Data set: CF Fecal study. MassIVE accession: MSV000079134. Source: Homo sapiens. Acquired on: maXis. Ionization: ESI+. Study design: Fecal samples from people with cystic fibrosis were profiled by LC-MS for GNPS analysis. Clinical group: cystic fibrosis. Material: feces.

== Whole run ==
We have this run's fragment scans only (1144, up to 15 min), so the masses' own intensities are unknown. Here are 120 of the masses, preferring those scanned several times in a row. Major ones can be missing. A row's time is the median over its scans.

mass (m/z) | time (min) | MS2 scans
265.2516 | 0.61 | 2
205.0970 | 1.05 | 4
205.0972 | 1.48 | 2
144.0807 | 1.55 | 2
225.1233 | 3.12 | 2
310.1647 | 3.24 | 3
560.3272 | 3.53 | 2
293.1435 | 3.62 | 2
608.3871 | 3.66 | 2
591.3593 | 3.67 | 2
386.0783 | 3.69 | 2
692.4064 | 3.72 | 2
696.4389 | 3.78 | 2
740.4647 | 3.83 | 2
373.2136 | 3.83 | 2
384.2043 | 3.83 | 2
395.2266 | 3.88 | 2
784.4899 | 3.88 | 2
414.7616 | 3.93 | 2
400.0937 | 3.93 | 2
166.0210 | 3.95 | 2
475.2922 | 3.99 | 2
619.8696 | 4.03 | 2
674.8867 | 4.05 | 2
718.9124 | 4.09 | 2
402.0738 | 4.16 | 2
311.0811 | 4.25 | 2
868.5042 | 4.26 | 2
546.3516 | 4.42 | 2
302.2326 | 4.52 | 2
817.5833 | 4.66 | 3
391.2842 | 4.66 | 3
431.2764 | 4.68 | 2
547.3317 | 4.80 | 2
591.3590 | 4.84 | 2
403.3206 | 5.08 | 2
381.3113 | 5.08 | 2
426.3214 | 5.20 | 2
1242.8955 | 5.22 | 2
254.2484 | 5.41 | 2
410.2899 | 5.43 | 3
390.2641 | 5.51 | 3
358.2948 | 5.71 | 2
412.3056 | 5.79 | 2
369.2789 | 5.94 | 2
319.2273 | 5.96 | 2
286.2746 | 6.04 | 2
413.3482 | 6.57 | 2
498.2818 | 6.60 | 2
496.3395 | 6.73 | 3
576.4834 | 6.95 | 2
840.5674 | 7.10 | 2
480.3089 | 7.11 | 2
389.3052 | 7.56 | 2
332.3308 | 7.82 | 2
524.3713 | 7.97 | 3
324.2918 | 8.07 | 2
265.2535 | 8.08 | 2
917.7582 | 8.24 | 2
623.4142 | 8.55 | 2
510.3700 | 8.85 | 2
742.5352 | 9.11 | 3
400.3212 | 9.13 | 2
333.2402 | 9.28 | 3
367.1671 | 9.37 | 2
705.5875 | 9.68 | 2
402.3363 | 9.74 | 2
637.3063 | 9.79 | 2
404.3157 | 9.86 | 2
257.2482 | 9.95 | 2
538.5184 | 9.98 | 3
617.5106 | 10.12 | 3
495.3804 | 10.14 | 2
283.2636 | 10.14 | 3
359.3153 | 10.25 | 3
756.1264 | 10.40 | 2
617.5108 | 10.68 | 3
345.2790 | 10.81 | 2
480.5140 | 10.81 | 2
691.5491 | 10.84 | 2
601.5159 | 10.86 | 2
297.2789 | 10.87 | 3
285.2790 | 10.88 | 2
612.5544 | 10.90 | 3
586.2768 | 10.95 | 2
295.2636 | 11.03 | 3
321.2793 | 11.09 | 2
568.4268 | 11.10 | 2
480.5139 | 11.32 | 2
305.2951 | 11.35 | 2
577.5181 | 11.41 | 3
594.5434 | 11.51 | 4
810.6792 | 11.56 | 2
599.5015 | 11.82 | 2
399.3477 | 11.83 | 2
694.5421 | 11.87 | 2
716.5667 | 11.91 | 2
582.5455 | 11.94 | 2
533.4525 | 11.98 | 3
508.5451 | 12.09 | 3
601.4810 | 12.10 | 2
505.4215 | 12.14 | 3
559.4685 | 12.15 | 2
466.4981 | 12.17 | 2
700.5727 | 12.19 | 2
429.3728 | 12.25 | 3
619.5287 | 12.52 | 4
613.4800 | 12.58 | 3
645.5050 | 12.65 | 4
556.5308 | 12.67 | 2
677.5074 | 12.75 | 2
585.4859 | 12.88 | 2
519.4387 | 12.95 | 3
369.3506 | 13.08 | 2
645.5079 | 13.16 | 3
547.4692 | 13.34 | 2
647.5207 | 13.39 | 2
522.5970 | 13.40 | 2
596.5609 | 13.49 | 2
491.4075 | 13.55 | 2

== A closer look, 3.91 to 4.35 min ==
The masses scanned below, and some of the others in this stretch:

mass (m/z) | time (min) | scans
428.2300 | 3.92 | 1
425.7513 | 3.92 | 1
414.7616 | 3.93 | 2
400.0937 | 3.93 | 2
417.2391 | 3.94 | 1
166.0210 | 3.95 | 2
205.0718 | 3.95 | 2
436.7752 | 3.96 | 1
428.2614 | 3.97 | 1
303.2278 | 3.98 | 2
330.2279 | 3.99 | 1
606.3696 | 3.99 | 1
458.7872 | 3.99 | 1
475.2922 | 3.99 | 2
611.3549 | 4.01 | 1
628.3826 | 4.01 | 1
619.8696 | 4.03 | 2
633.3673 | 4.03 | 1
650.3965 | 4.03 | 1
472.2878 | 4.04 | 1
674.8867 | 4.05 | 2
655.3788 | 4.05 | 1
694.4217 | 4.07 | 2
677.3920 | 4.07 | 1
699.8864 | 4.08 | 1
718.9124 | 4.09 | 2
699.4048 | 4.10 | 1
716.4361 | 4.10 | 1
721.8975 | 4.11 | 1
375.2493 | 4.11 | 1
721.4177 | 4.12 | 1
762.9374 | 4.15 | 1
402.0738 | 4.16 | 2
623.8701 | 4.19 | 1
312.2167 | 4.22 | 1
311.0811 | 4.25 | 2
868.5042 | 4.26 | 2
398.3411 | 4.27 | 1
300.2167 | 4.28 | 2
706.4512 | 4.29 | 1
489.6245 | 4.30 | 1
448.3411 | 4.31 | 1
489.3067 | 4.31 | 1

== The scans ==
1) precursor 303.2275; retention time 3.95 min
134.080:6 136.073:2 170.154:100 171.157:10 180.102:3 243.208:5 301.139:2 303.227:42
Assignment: Assigned ions: 243.208 C13H27N2O2+, 170.154 C10H20NO+. C15H31N2O4+; most likely C15H30N2O4 as [M+H]+. No structure assigned. Confidence 0.86.
Structure candidates for C15H30N2O4 [M+H]+, most likely first: CCCCCCCC(=O)NCCN(CCO)CCC(=O)O (0.48); other (0.52)

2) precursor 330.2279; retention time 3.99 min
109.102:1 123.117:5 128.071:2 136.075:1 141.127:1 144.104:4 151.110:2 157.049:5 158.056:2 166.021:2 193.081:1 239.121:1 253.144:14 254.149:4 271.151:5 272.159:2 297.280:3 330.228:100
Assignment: Fragments: 253.144 C14H21O4+, 123.117 C9H15+. Tentative composition C17H32NO5+. Confidence 0.84. Class: Fatty Acyls.

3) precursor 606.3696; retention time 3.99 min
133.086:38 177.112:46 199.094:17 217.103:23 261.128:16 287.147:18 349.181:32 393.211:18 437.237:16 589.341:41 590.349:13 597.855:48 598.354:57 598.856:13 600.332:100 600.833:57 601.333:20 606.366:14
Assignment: Mass differences fit NH3 to 589.341. No formula scored well. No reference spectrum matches.

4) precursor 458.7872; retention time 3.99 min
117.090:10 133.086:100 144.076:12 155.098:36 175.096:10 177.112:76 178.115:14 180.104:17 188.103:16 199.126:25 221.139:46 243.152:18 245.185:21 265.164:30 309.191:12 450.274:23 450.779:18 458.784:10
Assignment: Fragments with one fitting formula: 144.076 C5H10N3O2+. No formula scored well. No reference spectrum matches.

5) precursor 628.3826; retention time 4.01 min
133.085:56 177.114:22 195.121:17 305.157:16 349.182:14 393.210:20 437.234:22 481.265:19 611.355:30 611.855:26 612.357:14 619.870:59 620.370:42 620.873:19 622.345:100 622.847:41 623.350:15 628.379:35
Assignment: Mass differences fit NH3 to 611.355. No formula scored well. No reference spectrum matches.

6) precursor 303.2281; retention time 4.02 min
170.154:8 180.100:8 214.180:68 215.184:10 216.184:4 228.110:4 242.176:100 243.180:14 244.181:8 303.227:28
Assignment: C15H31N2O4+; most likely C15H30N2O4 as [M+H]+. No structure assigned. A better scan would help confirm this. Confidence 0.79.
Structure candidates for C15H30N2O4 [M+H]+, most likely first: CCCCCCCC(=O)NCCN(CCO)CCC(=O)O (0.39); other (0.61)

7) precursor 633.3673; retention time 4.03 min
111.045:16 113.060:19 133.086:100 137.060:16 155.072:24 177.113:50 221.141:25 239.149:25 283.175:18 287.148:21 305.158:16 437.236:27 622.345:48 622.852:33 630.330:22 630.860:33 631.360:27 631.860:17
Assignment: Tentative composition C28H57O15+. A better scan would help confirm this.

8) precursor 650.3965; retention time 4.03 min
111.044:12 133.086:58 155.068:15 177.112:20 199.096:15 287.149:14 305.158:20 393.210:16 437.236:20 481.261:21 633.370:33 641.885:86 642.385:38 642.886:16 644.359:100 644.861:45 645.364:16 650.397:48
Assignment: Mass differences fit NH3 to 633.370. Tentative composition C28H60NO15+. Another ion of the same compound would help confirm this. Some main peaks are unassigned, so the spectrum may be mixed.

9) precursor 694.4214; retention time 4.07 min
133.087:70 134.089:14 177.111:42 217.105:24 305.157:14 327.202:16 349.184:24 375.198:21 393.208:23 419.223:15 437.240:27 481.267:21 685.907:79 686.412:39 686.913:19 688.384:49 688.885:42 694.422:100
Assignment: Fragments with one fitting formula: 133.087 C6H13O3+. Commonly read as 133.087 (polyethylene glycol unit), though other structures fit. No formula scored well. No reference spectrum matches.

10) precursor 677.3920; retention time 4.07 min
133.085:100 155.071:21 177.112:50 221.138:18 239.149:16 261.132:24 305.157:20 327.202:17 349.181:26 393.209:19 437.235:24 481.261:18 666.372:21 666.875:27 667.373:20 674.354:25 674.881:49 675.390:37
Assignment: Fragments with one fitting formula: 155.071 C8H11O3+. No formula scored well. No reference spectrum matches.

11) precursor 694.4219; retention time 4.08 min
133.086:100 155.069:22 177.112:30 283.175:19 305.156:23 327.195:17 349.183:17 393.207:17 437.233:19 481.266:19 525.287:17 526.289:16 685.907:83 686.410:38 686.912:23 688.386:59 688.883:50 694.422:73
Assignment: No formula scored well. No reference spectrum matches.

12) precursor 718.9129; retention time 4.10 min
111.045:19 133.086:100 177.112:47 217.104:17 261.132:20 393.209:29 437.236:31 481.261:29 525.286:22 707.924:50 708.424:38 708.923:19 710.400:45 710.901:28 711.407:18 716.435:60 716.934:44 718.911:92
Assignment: Fragments with one fitting formula: 111.045 C6H7O2+. No formula scored well. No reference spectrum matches.

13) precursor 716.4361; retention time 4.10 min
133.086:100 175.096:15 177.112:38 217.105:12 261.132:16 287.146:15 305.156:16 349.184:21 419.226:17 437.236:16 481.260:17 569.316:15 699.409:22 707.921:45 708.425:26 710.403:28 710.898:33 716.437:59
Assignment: Mass differences fit NH3 to 699.409. No formula scored well. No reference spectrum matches.

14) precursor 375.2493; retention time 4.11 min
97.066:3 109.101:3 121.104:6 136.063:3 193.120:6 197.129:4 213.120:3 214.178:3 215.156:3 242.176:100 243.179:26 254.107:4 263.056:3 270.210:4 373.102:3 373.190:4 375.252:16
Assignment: Peaks explained: 242.176 C13H24NO3+, 197.129 C10H17N2O2+. Tentative composition C18H35N2O6+. Confidence 0.56.

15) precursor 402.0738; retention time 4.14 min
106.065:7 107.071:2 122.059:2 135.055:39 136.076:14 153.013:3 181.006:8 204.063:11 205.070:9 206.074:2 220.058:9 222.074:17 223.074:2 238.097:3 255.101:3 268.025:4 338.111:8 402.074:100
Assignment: Fragments: 338.111 C16H15F3N3O2+, 238.097 C14H12N3O+, 135.055 C7H7N2O+. Likely Cc1c(OCC(F)(F)F)ccnc1CS(=O)(=O)c1nc2ccc(O)cc2[nH]1 (C16H14F3N3O4S, [M+H]+). Confidence 0.71. Class: Benzimidazoles.
Structure candidates for C16H14F3N3O4S [M+H]+, most likely first: Cc1c(OCC(F)(F)F)ccnc1CS(=O)(=O)c1nc2ccc(O)cc2[nH]1 (0.71); Cc1c(OCC(F)(F)F)cc[n+]([O-])c1CS(=O)(=O)c1nc2ccccc2[nH]1 (0.04); other (0.25)

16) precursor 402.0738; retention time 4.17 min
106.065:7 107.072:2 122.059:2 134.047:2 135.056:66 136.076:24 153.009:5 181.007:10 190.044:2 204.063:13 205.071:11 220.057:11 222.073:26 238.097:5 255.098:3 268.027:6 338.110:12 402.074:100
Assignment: Assigned product ions: 338.110 C16H15F3N3O2+, 255.098 C14H14F3O+, 136.076 C8H10NO+. Likely Cc1c(OCC(F)(F)F)ccnc1CS(=O)(=O)c1nc2ccc(O)cc2[nH]1 (C16H14F3N3O4S, [M+H]+). Confidence 0.70. Class: Benzimidazoles.
Structure candidates for C16H14F3N3O4S [M+H]+, most likely first: Cc1c(OCC(F)(F)F)ccnc1CS(=O)(=O)c1nc2ccc(O)cc2[nH]1 (0.70); Cc1c(OCC(F)(F)F)cc[n+]([O-])c1CS(=O)(=O)c1nc2ccccc2[nH]1 (0.04); other (0.26)

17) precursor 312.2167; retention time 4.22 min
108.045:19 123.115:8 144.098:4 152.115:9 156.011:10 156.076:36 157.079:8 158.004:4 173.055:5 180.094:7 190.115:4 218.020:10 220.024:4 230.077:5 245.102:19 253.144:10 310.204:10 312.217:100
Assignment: Mass differences fit C3H9N to 253.144. Fragments with one fitting formula: 108.045 C6H6NO+. No formula scored well. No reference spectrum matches.

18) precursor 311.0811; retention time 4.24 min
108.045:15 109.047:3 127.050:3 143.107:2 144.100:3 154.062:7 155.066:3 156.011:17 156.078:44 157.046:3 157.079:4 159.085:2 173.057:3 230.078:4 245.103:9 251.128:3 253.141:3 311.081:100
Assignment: Assigned product ions: 156.078 C6H10N3O2+, 156.011 C6H6NO2S+. Likely Sulfadimethoxine, COc1cc(NS(=O)(=O)c2ccc(N)cc2)nc(OC)n1 (C12H14N4O4S, [M+H]+). Confidence 0.76. Class: Benzene and substituted derivatives.
Structure candidates for C12H14N4O4S [M+H]+, most likely first: Sulfadimethoxine, COc1cc(NS(=O)(=O)c2ccc(N)cc2)nc(OC)n1 (0.76); sulphamoprine, COc1cc(OC)nc(NS(=O)(=O)c2ccc(N)cc2)n1 (0.09); Sulfadoxine, COc1ncnc(NS(=O)(=O)c2ccc(N)cc2)c1OC (0.05); other (0.10)

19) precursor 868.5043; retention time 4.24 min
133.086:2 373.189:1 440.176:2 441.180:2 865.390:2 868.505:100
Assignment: Fragments: 440.176 C17H30NO12+, 133.086 C6H13O3+. Tentative composition C45H74NO15+. Confidence 0.51.

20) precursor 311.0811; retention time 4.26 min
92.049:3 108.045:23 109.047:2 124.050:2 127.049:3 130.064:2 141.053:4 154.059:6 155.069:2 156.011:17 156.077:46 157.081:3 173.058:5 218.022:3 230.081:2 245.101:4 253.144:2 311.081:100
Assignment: Assigned ions: 245.101 C12H13N4O2+, 218.022 C6H8N3O4S+, 156.077 C6H10N3O2+, 156.011 C6H6NO2S+, 108.045 C6H6NO+, 92.049 C6H6N+. Likely Sulfadimethoxine, COc1cc(NS(=O)(=O)c2ccc(N)cc2)nc(OC)n1 (C12H14N4O4S, [M+H]+). Confidence 0.77.
Structure candidates for C12H14N4O4S [M+H]+, most likely first: Sulfadimethoxine, COc1cc(NS(=O)(=O)c2ccc(N)cc2)nc(OC)n1 (0.77); sulphamoprine, COc1cc(OC)nc(NS(=O)(=O)c2ccc(N)cc2)n1 (0.09); Sulfadoxine, COc1ncnc(NS(=O)(=O)c2ccc(N)cc2)c1OC (0.05); other (0.09)

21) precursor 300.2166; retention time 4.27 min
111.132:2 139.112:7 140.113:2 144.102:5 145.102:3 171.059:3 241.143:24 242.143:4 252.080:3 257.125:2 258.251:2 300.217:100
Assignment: Mass differences fit C3H9N to 241.143. Fragment formulas: 241.143 C13H21O4+, 144.102 C7H14NO2+, 139.112 C9H15O+. C16H30NO4+; most likely C16H29NO4 as [M+H]+. No structure assigned. Confidence 0.80. Class: Fatty Acyls.

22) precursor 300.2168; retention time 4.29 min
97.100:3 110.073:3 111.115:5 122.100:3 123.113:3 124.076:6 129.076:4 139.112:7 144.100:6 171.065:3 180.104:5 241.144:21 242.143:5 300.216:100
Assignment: Mass differences fit C3H9N to 241.144. Tentatively the lipid CAR 9:1 (C16H29NO4, [M+H]+). A better scan would help confirm this. Confidence 0.66.

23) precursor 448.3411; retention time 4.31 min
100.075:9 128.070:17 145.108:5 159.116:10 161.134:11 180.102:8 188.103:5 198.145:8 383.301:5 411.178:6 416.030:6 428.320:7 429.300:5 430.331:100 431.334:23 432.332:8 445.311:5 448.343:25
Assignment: Mass differences fit H2O to 430.331. Ion formula C27H46NO4+; adduct and structure open. Confidence 0.98. Class: Steroids and steroid derivatives. A better scan would help confirm this.

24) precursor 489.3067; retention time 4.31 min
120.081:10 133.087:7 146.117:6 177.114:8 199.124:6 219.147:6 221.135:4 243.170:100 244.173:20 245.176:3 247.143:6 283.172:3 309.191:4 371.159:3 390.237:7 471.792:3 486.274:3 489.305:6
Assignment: Assigned product ions: 390.237 C21H32N3O4+, 247.143 C14H19N2O2+, 243.170 C12H23N2O3+, 199.124 C13H15N2+, 146.117 C7H16NO2+, 120.081 C8H10N+. C26H41N4O5+; most likely C26H40N4O5 as [M+H]+. No structure assigned. Confidence 0.88. Class: Polypeptides.
Structure candidates for C26H40N4O5 [M+H]+, most likely first: COC(=O)C(CC(C)C)NC(=O)C1CCCN1C(=O)C(Cc1ccccc1)NC(=O)C(N)C(C)C (in silico) (0.17); other (0.83)

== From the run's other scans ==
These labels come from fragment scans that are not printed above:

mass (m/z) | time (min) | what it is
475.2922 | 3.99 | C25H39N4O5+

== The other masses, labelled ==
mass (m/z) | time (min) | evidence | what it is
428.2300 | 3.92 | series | likely a PEG-type polymer or detergent, in a series with steps of C2H4O
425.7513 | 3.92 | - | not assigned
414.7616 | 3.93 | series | likely a PEG-type polymer or detergent, in a series with steps of C2H4O
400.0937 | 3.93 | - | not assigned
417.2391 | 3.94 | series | likely a PEG-type polymer or detergent, in a series with steps of C2H4O
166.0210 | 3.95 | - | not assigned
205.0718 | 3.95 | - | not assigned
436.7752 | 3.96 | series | likely a PEG-type polymer or detergent, in a series with steps of C2H4O
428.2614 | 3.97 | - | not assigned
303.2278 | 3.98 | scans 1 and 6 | probably C15H30N2O4 [M+H]+
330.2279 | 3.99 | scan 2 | tentatively C17H32NO5+
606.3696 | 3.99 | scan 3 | not assigned
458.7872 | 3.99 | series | likely a PEG-type polymer or detergent, in a series with steps of C2H4O
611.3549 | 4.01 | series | likely a PEG-type polymer or detergent, in a series with steps of C2H4O
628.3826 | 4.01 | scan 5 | not assigned
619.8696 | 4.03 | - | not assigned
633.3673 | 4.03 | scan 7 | tentatively C28H57O15+, in a PEG-type series, so probably a contaminant
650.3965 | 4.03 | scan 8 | tentatively C28H60NO15+ (the spectrum may be mixed)
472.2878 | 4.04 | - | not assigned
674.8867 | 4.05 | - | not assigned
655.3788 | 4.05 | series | likely a PEG-type polymer or detergent, in a series with steps of C2H4O
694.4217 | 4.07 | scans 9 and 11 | not assigned
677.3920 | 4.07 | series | likely a PEG-type polymer or detergent, in a series with steps of C2H4O
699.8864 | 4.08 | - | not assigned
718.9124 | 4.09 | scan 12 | not assigned
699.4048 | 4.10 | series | likely a PEG-type polymer or detergent, in a series with steps of C2H4O
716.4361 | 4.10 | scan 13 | not assigned
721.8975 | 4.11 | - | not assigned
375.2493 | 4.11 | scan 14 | tentatively C18H35N2O6+
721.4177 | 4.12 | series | likely a PEG-type polymer or detergent, in a series with steps of C2H4O
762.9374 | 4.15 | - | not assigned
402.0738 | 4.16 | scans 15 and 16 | likely Cc1c(OCC(F)(F)F)ccnc1CS(=O)(=O)c1nc2ccc(O)cc2[nH]1, C16H14F3N3O4S [M+H]+
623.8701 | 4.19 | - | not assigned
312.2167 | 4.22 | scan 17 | not assigned
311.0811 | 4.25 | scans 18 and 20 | likely Sulfadimethoxine, C12H14N4O4S [M+H]+, often an added standard
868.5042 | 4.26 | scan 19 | tentatively C45H74NO15+
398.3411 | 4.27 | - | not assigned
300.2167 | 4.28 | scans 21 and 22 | tentatively CAR 9:1, C16H29NO4 [M+H]+
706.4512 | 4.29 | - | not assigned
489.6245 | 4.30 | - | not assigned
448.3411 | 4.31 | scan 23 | probably C27H46NO4+
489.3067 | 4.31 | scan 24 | probably C26H40N4O5 [M+H]+